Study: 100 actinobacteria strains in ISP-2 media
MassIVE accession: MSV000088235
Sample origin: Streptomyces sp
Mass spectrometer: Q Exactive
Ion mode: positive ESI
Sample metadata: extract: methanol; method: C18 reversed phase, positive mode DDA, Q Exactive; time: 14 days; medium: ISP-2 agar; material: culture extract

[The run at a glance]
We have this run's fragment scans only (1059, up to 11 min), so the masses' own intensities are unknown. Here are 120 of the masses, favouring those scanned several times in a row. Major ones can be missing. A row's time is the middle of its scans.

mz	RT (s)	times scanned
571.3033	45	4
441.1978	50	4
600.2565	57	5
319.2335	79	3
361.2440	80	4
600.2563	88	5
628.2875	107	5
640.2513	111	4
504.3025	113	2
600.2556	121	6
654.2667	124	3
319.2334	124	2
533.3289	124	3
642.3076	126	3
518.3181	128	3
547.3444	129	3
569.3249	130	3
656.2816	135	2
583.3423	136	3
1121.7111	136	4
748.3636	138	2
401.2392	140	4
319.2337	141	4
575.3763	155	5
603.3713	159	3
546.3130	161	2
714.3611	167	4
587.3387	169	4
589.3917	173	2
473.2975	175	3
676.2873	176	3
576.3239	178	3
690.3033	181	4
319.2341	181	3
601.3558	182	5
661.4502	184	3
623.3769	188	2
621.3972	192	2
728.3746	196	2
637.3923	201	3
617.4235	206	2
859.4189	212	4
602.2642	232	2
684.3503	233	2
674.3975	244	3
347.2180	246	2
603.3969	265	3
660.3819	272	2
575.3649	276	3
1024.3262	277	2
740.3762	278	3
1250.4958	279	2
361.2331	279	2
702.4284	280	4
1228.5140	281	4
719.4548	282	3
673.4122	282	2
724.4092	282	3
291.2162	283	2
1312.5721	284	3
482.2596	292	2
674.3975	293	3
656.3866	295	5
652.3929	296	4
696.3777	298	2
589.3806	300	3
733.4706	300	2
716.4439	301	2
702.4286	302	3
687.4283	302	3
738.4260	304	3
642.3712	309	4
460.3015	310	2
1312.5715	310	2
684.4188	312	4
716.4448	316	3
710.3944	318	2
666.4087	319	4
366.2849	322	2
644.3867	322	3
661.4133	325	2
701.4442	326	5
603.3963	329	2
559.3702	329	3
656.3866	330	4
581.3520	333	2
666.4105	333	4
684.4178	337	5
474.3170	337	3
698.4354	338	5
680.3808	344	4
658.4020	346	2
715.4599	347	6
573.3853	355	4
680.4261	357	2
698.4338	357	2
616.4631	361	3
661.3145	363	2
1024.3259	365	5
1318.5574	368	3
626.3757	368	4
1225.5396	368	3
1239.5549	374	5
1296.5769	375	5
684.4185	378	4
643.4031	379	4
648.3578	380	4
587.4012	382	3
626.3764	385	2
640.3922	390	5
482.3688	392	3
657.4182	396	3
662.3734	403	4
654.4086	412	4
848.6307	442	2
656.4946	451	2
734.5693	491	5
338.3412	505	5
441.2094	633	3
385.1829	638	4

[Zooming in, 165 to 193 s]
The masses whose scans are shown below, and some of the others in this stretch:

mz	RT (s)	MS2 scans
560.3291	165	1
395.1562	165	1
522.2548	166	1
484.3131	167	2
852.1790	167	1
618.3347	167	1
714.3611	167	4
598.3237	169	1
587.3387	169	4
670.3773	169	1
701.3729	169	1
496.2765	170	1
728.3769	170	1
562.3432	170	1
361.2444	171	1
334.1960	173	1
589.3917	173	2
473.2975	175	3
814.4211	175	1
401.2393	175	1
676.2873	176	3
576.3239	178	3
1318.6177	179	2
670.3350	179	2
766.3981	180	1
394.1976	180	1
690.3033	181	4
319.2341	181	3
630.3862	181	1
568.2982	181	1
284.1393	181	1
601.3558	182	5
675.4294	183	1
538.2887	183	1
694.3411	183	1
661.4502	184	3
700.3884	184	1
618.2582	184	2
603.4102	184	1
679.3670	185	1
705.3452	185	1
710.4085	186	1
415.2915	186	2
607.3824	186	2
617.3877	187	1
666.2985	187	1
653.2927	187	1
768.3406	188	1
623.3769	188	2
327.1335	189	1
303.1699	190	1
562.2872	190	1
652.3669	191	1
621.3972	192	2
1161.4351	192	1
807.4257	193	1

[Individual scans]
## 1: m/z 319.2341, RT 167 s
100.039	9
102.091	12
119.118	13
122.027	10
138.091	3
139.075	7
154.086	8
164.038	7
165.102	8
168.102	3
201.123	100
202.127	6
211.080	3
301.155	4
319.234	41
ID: C14H31N4O4+; most likely C14H30N4O4 as [M+H]+. No structure assigned. Estimated probability 0.89.
Ranked candidates for C14H30N4O4 [M+H]+: NCCCCCN(O)C(=O)CCC(=O)NCCCCCNO (in silico): 0.15; NCCCCCN(O)C(=O)CCC(=O)N(O)CCCCCN (in silico): 0.06; something else: 0.79
Peaks: 100.039 C4H6NO2+; 102.091 C5H12NO+; 119.118 C5H15N2O+; 139.075 C8H11O2+; 154.086 C8H12NO2+; 165.102 C9H13N2O+; 319.234 precursor

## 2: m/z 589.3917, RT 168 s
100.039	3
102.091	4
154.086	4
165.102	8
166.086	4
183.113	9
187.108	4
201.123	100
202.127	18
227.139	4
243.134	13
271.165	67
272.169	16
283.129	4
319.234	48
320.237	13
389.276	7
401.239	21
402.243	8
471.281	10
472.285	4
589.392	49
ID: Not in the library, but it fragments like deferoxamine (CC(=O)N(O)CCCCCNC(=O)CCC(=O)N(O)CCCCCNC(=O)CCC(=O)N(O)CCCCCN) offset by +28.0313 = +C2H4. 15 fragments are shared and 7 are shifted. Likely C27H52N6O8, observed as [M+H]+. Treat the relationship as a lead only.
Peaks: 100.039 C4H6NO2+; 102.091 C5H12NO+; 154.086 C8H12NO2+; 165.102 C9H13N2O+; 166.086 C9H12NO2+; 183.113 C9H15N2O2+; 243.134 C11H19N2O4+; 271.165 C13H23N2O4+; 283.129 C13H19N2O5+; 319.234 C14H31N4O4+; 389.276 C18H37N4O5+; 401.239 C18H33N4O6+ (loss of C9H20N2O2); 471.281 C22H39N4O7+ (loss of C5H14N2O); 589.392 precursor

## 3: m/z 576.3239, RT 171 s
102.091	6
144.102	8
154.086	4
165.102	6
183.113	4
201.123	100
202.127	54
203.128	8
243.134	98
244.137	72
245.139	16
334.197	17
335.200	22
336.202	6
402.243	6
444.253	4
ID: [M+H]+ of C25H45N5O10; best candidate, uncertain: MFO-1, CC(=O)N(O)CCCCCNC(=O)CCC(=O)N(O)CCCCCNC(=O)CCC(=O)N(O)CCCCC(=O)O. Estimated probability 0.59. Likely class: Fatty Acyls.
Ranked candidates for C25H45N5O10 [M+H]+: MFO-1, CC(=O)N(O)CCCCCNC(=O)CCC(=O)N(O)CCCCCNC(=O)CCC(=O)N(O)CCCCC(=O)O: 0.59; something else: 0.41
Peaks: 102.091 C5H12NO+; 144.102 C7H14NO2+; 165.102 C9H13N2O+; 243.134 C11H19N2O4+; 334.197 C14H28N3O6+; 444.253 C17H38N3O10+ (loss of C8H8N2)

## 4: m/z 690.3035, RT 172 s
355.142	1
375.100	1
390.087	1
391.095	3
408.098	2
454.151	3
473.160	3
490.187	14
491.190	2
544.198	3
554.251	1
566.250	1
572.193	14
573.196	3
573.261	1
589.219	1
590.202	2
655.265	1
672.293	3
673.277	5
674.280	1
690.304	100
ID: Neutral losses: NH3 to 673.277, H2O to 672.293. No confident formula. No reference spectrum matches.

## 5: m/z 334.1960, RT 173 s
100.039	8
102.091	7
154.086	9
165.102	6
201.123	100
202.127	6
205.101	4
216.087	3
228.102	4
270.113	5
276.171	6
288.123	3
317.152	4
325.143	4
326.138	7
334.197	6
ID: Best ion formula, uncertain: C14H28N3O6+. Another ion of the same compound would help confirm this. Estimated probability 0.51.
Peaks: 100.039 C4H6NO2+; 102.091 C5H12NO+; 154.086 C8H12NO2+ (loss of C6H16N2O4); 165.102 C9H13N2O+; 334.197 precursor

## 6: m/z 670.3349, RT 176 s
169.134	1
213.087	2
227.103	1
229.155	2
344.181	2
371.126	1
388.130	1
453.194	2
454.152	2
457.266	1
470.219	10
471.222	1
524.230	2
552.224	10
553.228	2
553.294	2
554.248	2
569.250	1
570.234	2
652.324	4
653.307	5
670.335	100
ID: Formula only (level 4): C33H44FN7O7, [M+H]+.
Peaks: 169.134 C9H17N2O+; 227.103 C10H15N2O4+; 229.155 C11H21N2O3+; 453.194 C24H26FN4O4+; 454.152 C22H21FN5O5+; 552.224 C28H31FN5O6+ (loss of C5H14N2O); 554.248 C27H34N6O7+•; 569.250 C28H34FN6O6+ (loss of C5H11NO); 570.234 C28H33FN5O7+ (loss of C5H12N2); 652.324 C33H43FN7O6+ (loss of H2O); 653.307 C33H42FN6O7+ (loss of NH3); 670.335 precursor

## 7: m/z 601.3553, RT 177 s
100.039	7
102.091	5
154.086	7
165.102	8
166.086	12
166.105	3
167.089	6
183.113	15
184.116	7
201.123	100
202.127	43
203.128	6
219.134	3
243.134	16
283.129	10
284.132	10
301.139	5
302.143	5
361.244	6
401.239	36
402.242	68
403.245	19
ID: C27H49N6O9+; most likely C27H48N6O9 as [M+H]+. No structure assigned. Estimated probability 1.00.
Ranked candidates for C27H48N6O9 [M+H]+: deferrioxamine E, O=C1CCC(O)=NCCCCCN(O)C(=O)CCC(O)=NCCCCCN(O)C(=O)CCC(O)=NCCCCCN1O: 0.23; something else: 0.77
Peaks: 100.039 C4H6NO2+; 102.091 C5H12NO+; 154.086 C8H12NO2+; 165.102 C9H13N2O+; 166.086 C9H12NO2+; 183.113 C9H15N2O2+; 243.134 C11H19N2O4+; 283.129 C13H19N2O5+; 301.139 C13H21N2O6+; 361.244 C16H33N4O5+; 401.239 C18H33N4O6+

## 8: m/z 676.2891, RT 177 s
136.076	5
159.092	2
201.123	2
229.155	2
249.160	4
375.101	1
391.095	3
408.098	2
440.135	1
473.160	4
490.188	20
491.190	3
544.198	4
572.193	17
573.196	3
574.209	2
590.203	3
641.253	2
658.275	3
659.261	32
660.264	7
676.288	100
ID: Neutral losses: NH3 to 659.261. Tentative formulas, best first: C34H39FN7O7+ 0.67. Top candidate: [M+H]+ of C34H38FN7O7. Under C34H39FN7O7+: assigned product ions: 659.261 C34H36FN6O7+, 658.275 C34H37FN7O6+, 641.253 C34H34FN6O6+, 590.203 C30H29FN5O7+, 574.209 C30H29FN5O6+, 572.193 C30H27FN5O6+, 229.155 C11H21N2O3+, 159.092 C10H11N2+, 136.076 C8H10NO+. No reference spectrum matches.

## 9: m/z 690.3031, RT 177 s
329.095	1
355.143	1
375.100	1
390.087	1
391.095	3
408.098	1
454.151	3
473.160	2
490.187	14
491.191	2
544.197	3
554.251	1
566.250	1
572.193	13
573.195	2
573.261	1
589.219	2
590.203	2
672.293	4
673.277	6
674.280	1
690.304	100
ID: Neutral losses: NH3 to 673.277, H2O to 672.293. No confident formula. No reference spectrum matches.

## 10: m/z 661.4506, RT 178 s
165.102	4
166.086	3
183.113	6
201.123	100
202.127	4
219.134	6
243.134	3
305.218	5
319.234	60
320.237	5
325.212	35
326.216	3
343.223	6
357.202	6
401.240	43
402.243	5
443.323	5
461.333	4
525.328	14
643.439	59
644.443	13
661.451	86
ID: Neutral losses: H2O to 643.439. No confident formula. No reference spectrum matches.

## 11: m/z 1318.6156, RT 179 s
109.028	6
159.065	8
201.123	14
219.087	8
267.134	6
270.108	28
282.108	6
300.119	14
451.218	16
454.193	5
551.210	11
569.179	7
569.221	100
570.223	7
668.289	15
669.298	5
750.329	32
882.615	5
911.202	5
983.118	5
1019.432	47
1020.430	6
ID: By mass alone: 159.065 C7H11O4+, 109.028 C6H5O2+. No confident formula. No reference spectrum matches.

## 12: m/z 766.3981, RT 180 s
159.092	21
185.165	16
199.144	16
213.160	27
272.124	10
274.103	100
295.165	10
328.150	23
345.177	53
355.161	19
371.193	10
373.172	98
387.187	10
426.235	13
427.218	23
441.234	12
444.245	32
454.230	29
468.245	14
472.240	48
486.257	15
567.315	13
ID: By mass alone: 159.092 C10H11N2+. No confident formula. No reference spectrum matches.

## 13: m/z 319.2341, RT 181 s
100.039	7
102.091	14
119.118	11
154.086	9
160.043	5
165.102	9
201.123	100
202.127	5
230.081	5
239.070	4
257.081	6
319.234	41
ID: C14H31N4O4+; most likely C14H30N4O4 as [M+H]+. No structure assigned. Estimated probability 0.90.
Ranked candidates for C14H30N4O4 [M+H]+: NCCCCCN(O)C(=O)CCC(=O)NCCCCCNO (in silico): 0.15; NCCCCCN(O)C(=O)CCC(=O)N(O)CCCCCN (in silico): 0.06; something else: 0.79
Peaks: 100.039 C4H6NO2+; 102.091 C5H12NO+; 119.118 C5H15N2O+; 154.086 C8H12NO2+; 165.102 C9H13N2O+; 319.234 precursor

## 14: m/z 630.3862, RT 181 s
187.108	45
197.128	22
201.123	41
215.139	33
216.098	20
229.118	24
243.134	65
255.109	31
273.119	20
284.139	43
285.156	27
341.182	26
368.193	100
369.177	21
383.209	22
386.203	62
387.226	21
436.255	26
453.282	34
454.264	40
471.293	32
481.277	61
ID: No confident formula. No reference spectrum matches.

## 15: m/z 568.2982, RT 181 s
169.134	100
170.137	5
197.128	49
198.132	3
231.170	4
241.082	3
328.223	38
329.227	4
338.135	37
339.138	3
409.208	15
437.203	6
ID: C26H42N5O9+; most likely C26H41N5O9 as [M+H]+. No structure assigned. Estimated probability 0.98. Likely class: Polypeptides.
Ranked candidates for C26H41N5O9 [M+H]+: CC(C)CC(NC(=O)C(NC(=O)C1CCCN1C(=O)C(CCC(=O)O)NC(=O)C1CCC(=O)N1)C(C)C)C(=O)O (in silico): 0.08; CCC(C)C(NC(=O)C(NC(=O)C1CCCN1C(=O)C(CCC(=O)O)NC(=O)C1CCC(=O)N1)C(C)C)C(=O)O (in silico): 0.03; something else: 0.89
Peaks: 169.134 C9H17N2O+; 197.128 C10H17N2O2+; 328.223 C16H30N3O4+; 338.135 C15H20N3O6+; 409.208 C19H29N4O6+ (loss of C7H13NO3); 437.203 C20H29N4O7+ (loss of C6H13NO2)

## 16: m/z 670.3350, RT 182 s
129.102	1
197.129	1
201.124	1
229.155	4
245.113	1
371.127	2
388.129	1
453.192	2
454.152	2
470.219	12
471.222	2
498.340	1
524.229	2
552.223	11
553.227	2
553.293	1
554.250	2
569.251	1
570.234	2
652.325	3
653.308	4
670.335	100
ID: Neutral losses: NH3 to 653.308, H2O to 652.325. Tentative formulas, best first: C33H45FN7O7+ 0.90; C36H44N7O6+ 0.10. Top candidate: [M+H]+ of C33H44FN7O7. Under C33H45FN7O7+: assigned ions: 653.308 C33H42FN6O7+, 652.325 C33H43FN7O6+, 570.234 C28H33FN5O7+, 569.251 C28H34FN6O6+, 552.223 C28H31FN5O6+, 454.152 C22H21FN5O5+, 245.113 C10H17N2O5+, 229.155 C11H21N2O3+, 197.129 C10H17N2O2+, 129.102 C6H13N2O+. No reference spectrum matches.

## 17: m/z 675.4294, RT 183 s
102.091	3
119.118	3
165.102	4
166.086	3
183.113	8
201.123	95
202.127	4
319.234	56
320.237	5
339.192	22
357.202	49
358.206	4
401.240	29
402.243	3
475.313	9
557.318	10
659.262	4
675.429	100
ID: No confident formula. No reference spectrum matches. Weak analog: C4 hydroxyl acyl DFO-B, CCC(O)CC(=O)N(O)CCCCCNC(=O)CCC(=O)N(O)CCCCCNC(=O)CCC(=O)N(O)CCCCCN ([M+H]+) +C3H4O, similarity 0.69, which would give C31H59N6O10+.

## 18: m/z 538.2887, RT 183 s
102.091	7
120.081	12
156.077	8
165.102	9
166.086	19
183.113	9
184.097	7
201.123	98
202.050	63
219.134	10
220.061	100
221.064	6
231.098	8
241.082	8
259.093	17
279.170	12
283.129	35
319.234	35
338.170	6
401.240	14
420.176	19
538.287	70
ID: By mass alone: 165.102 C9H13N2O+, 156.077 C6H10N3O2+, 120.081 C8H10N+, 102.091 C5H12NO+. No confident formula. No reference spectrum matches.

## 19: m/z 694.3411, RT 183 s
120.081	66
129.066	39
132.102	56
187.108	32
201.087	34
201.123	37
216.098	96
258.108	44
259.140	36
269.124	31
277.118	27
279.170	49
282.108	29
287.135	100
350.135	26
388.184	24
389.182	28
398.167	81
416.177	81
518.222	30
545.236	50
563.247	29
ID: By mass alone: 132.102 C6H14NO2+, 129.066 C5H9N2O2+, 120.081 C8H10N+. No confident formula. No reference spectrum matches.

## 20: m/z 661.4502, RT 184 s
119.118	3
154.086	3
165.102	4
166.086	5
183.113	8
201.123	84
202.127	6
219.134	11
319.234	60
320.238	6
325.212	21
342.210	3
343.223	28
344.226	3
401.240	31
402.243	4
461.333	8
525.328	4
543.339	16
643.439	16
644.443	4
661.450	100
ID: Neutral losses: H2O to 643.439. No confident formula. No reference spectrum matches. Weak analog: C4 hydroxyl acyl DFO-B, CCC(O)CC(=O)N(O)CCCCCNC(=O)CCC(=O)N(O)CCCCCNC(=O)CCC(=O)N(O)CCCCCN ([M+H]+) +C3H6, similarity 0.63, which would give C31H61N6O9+.

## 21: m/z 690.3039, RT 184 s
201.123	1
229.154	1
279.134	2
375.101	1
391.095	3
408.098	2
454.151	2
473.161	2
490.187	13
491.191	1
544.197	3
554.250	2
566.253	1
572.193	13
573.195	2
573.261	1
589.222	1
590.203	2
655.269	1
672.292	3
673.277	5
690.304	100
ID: Neutral losses: NH3 to 673.277, H2O to 672.292. No confident formula. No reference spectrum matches.

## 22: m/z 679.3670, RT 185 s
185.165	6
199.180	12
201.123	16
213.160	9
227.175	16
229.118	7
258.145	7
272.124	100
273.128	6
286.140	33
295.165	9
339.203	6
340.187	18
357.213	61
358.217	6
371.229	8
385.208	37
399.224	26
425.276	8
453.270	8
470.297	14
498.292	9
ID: Best ion formula, uncertain: C32H51N6O10+. Estimated probability 0.89.
Peaks: 185.165 C10H21N2O+; 199.180 C11H23N2O+; 213.160 C11H21N2O2+; 227.175 C12H23N2O2+; 229.118 C10H17N2O4+; 258.145 C11H20N3O4+; 272.124 C11H18N3O5+; 286.140 C12H20N3O5+; 340.187 C16H26N3O5+; 498.292 C23H40N5O7+ (loss of C9H11NO3)

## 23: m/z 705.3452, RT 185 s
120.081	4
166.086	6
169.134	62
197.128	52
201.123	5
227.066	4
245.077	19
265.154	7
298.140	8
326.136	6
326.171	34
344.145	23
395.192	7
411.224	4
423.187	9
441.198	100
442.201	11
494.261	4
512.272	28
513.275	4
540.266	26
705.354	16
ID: Best ion formula, uncertain: C31H50N6NaO11+. Another ion of the same compound would help confirm this. Estimated probability 0.70.
Peaks: 120.081 C8H10N+; 166.086 C9H12NO2+; 169.134 C9H17N2O+; 197.128 C10H17N2O2+; 265.154 C14H21N2O3+; 298.140 C13H20N3O5+

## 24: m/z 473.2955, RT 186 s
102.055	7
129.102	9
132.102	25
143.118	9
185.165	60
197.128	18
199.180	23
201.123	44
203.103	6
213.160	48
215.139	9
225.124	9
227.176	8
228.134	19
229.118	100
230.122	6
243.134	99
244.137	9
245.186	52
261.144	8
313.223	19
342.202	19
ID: C22H41N4O7+; most likely C22H40N4O7 as [M+H]+. No structure assigned. Estimated probability 0.97.
Peaks: 102.055 C4H8NO2+; 129.102 C6H13N2O+; 132.102 C6H14NO2+; 143.118 C7H15N2O+; 185.165 C10H21N2O+; 197.128 C10H17N2O2+; 199.180 C11H23N2O+; 203.103 C8H15N2O4+; 213.160 C11H21N2O2+; 215.139 C10H19N2O3+; 225.124 C11H17N2O3+; 227.176 C12H23N2O2+; 228.134 C10H18N3O3+; 229.118 C10H17N2O4+; 243.134 C11H19N2O4+; 245.186 C12H25N2O3+; 261.144 C11H21N2O5+; 313.223 C15H29N4O3+ (loss of C7H12O4); 342.202 C16H28N3O5+ (loss of C6H13NO2)

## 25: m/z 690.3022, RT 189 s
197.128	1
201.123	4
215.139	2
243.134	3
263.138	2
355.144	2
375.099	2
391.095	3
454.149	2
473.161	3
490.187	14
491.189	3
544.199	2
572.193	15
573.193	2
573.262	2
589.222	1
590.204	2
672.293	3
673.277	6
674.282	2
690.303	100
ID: Neutral losses: NH3 to 673.277, H2O to 672.293. Tentative formulas, best first: C38H48N3O5S2+ 0.87. Top candidate: [M+H]+ of C38H47N3O5S2. Under C38H48N3O5S2+: assigned ions: 673.277 C38H45N2O5S2+, 672.293 C38H46N3O4S2+, 590.204 C33H36NO5S2+, 573.262 C34H41N2O2S2+, 572.193 C33H34NO4S2+, 544.199 C32H34NO3S2+, 490.187 C29H32NO2S2+, 473.161 C29H29O2S2+, 391.095 C22H19N2OS2+, 355.144 C23H19N2O2+, 263.138 C14H19N2O3+, 243.134 C11H19N2O4+, 215.139 C10H19N2O3+, 197.128 C10H17N2O2+. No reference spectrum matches.

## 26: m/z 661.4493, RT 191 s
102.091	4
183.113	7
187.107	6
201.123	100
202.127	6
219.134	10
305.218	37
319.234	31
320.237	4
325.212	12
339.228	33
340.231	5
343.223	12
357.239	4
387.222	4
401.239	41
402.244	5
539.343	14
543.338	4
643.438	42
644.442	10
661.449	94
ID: Neutral losses: H2O to 643.438. No confident formula. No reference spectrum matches.

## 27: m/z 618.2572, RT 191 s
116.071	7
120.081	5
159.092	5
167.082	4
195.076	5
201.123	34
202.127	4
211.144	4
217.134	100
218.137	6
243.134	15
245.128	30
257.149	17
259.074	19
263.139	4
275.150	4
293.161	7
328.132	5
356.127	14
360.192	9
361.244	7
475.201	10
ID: C29H40N5O8S+; most likely C29H39N5O8S as [M+H]+. No structure assigned. Estimated probability 0.99. Likely class: Polypeptides.
Ranked candidates for C29H39N5O8S [M+H]+: CS(=O)CCC(NC(=O)C1CCC(=O)N1)C(=O)N1CCCC1C(=O)NC(Cc1ccccc1)C(=O)N1CCCC1C(=O)O (in silico): 0.10; something else: 0.90
Peaks: 116.071 C5H10NO2+; 120.081 C8H10N+; 159.092 C10H11N2+; 195.076 C9H11N2O3+; 217.134 C13H17N2O+; 243.134 C11H19N2O4+; 245.128 C14H17N2O2+; 257.149 C12H21N2O4+; 293.161 C14H21N4O3+; 356.127 C15H22N3O5S+; 361.244 C16H33N4O5+; 475.201 C23H31N4O5S+ (loss of C6H9NO3)

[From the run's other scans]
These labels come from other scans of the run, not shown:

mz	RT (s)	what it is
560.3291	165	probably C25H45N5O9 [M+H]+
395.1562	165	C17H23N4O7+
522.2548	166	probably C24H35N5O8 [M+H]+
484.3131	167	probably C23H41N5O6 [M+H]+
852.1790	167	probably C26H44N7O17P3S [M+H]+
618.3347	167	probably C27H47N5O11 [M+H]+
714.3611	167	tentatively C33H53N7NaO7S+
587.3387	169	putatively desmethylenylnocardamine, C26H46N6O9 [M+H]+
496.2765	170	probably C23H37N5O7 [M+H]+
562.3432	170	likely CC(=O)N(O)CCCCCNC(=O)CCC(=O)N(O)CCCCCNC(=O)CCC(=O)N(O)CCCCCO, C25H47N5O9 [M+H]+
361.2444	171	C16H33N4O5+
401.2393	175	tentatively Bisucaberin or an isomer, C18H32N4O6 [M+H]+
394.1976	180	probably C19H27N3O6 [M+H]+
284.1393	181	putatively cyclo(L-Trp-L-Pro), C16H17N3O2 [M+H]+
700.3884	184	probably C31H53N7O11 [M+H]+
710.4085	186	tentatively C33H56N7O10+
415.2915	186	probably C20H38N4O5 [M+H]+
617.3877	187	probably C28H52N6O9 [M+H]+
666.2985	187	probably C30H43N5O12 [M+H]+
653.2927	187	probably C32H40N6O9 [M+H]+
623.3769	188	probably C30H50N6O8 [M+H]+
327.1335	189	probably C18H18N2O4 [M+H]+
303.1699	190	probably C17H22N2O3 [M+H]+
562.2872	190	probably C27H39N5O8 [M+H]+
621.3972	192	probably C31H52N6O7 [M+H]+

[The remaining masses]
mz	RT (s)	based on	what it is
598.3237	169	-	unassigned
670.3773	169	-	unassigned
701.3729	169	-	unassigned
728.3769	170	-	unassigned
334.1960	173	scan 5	tentatively C14H28N3O6+
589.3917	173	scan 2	probably C27H52N6O8 [M+H]+
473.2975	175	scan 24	probably C22H40N4O7 [M+H]+
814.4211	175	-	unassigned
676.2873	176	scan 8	unassigned
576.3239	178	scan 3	tentatively MFO-1, C25H45N5O10 [M+H]+
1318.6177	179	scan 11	unassigned
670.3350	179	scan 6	probably C33H44FN7O7 [M+H]+
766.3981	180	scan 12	unassigned
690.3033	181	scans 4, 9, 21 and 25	unassigned
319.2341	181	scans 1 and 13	probably C14H30N4O4 [M+H]+
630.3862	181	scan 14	unassigned
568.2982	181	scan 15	probably C26H41N5O9 [M+H]+
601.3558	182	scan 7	probably C27H48N6O9 [M+H]+
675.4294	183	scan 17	unassigned
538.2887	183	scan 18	unassigned
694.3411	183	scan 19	unassigned
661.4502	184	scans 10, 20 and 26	unassigned
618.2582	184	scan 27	probably C29H39N5O8S [M+H]+
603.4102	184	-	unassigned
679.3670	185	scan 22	tentatively C32H51N6O10+
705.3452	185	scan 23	tentatively C31H50N6NaO11+
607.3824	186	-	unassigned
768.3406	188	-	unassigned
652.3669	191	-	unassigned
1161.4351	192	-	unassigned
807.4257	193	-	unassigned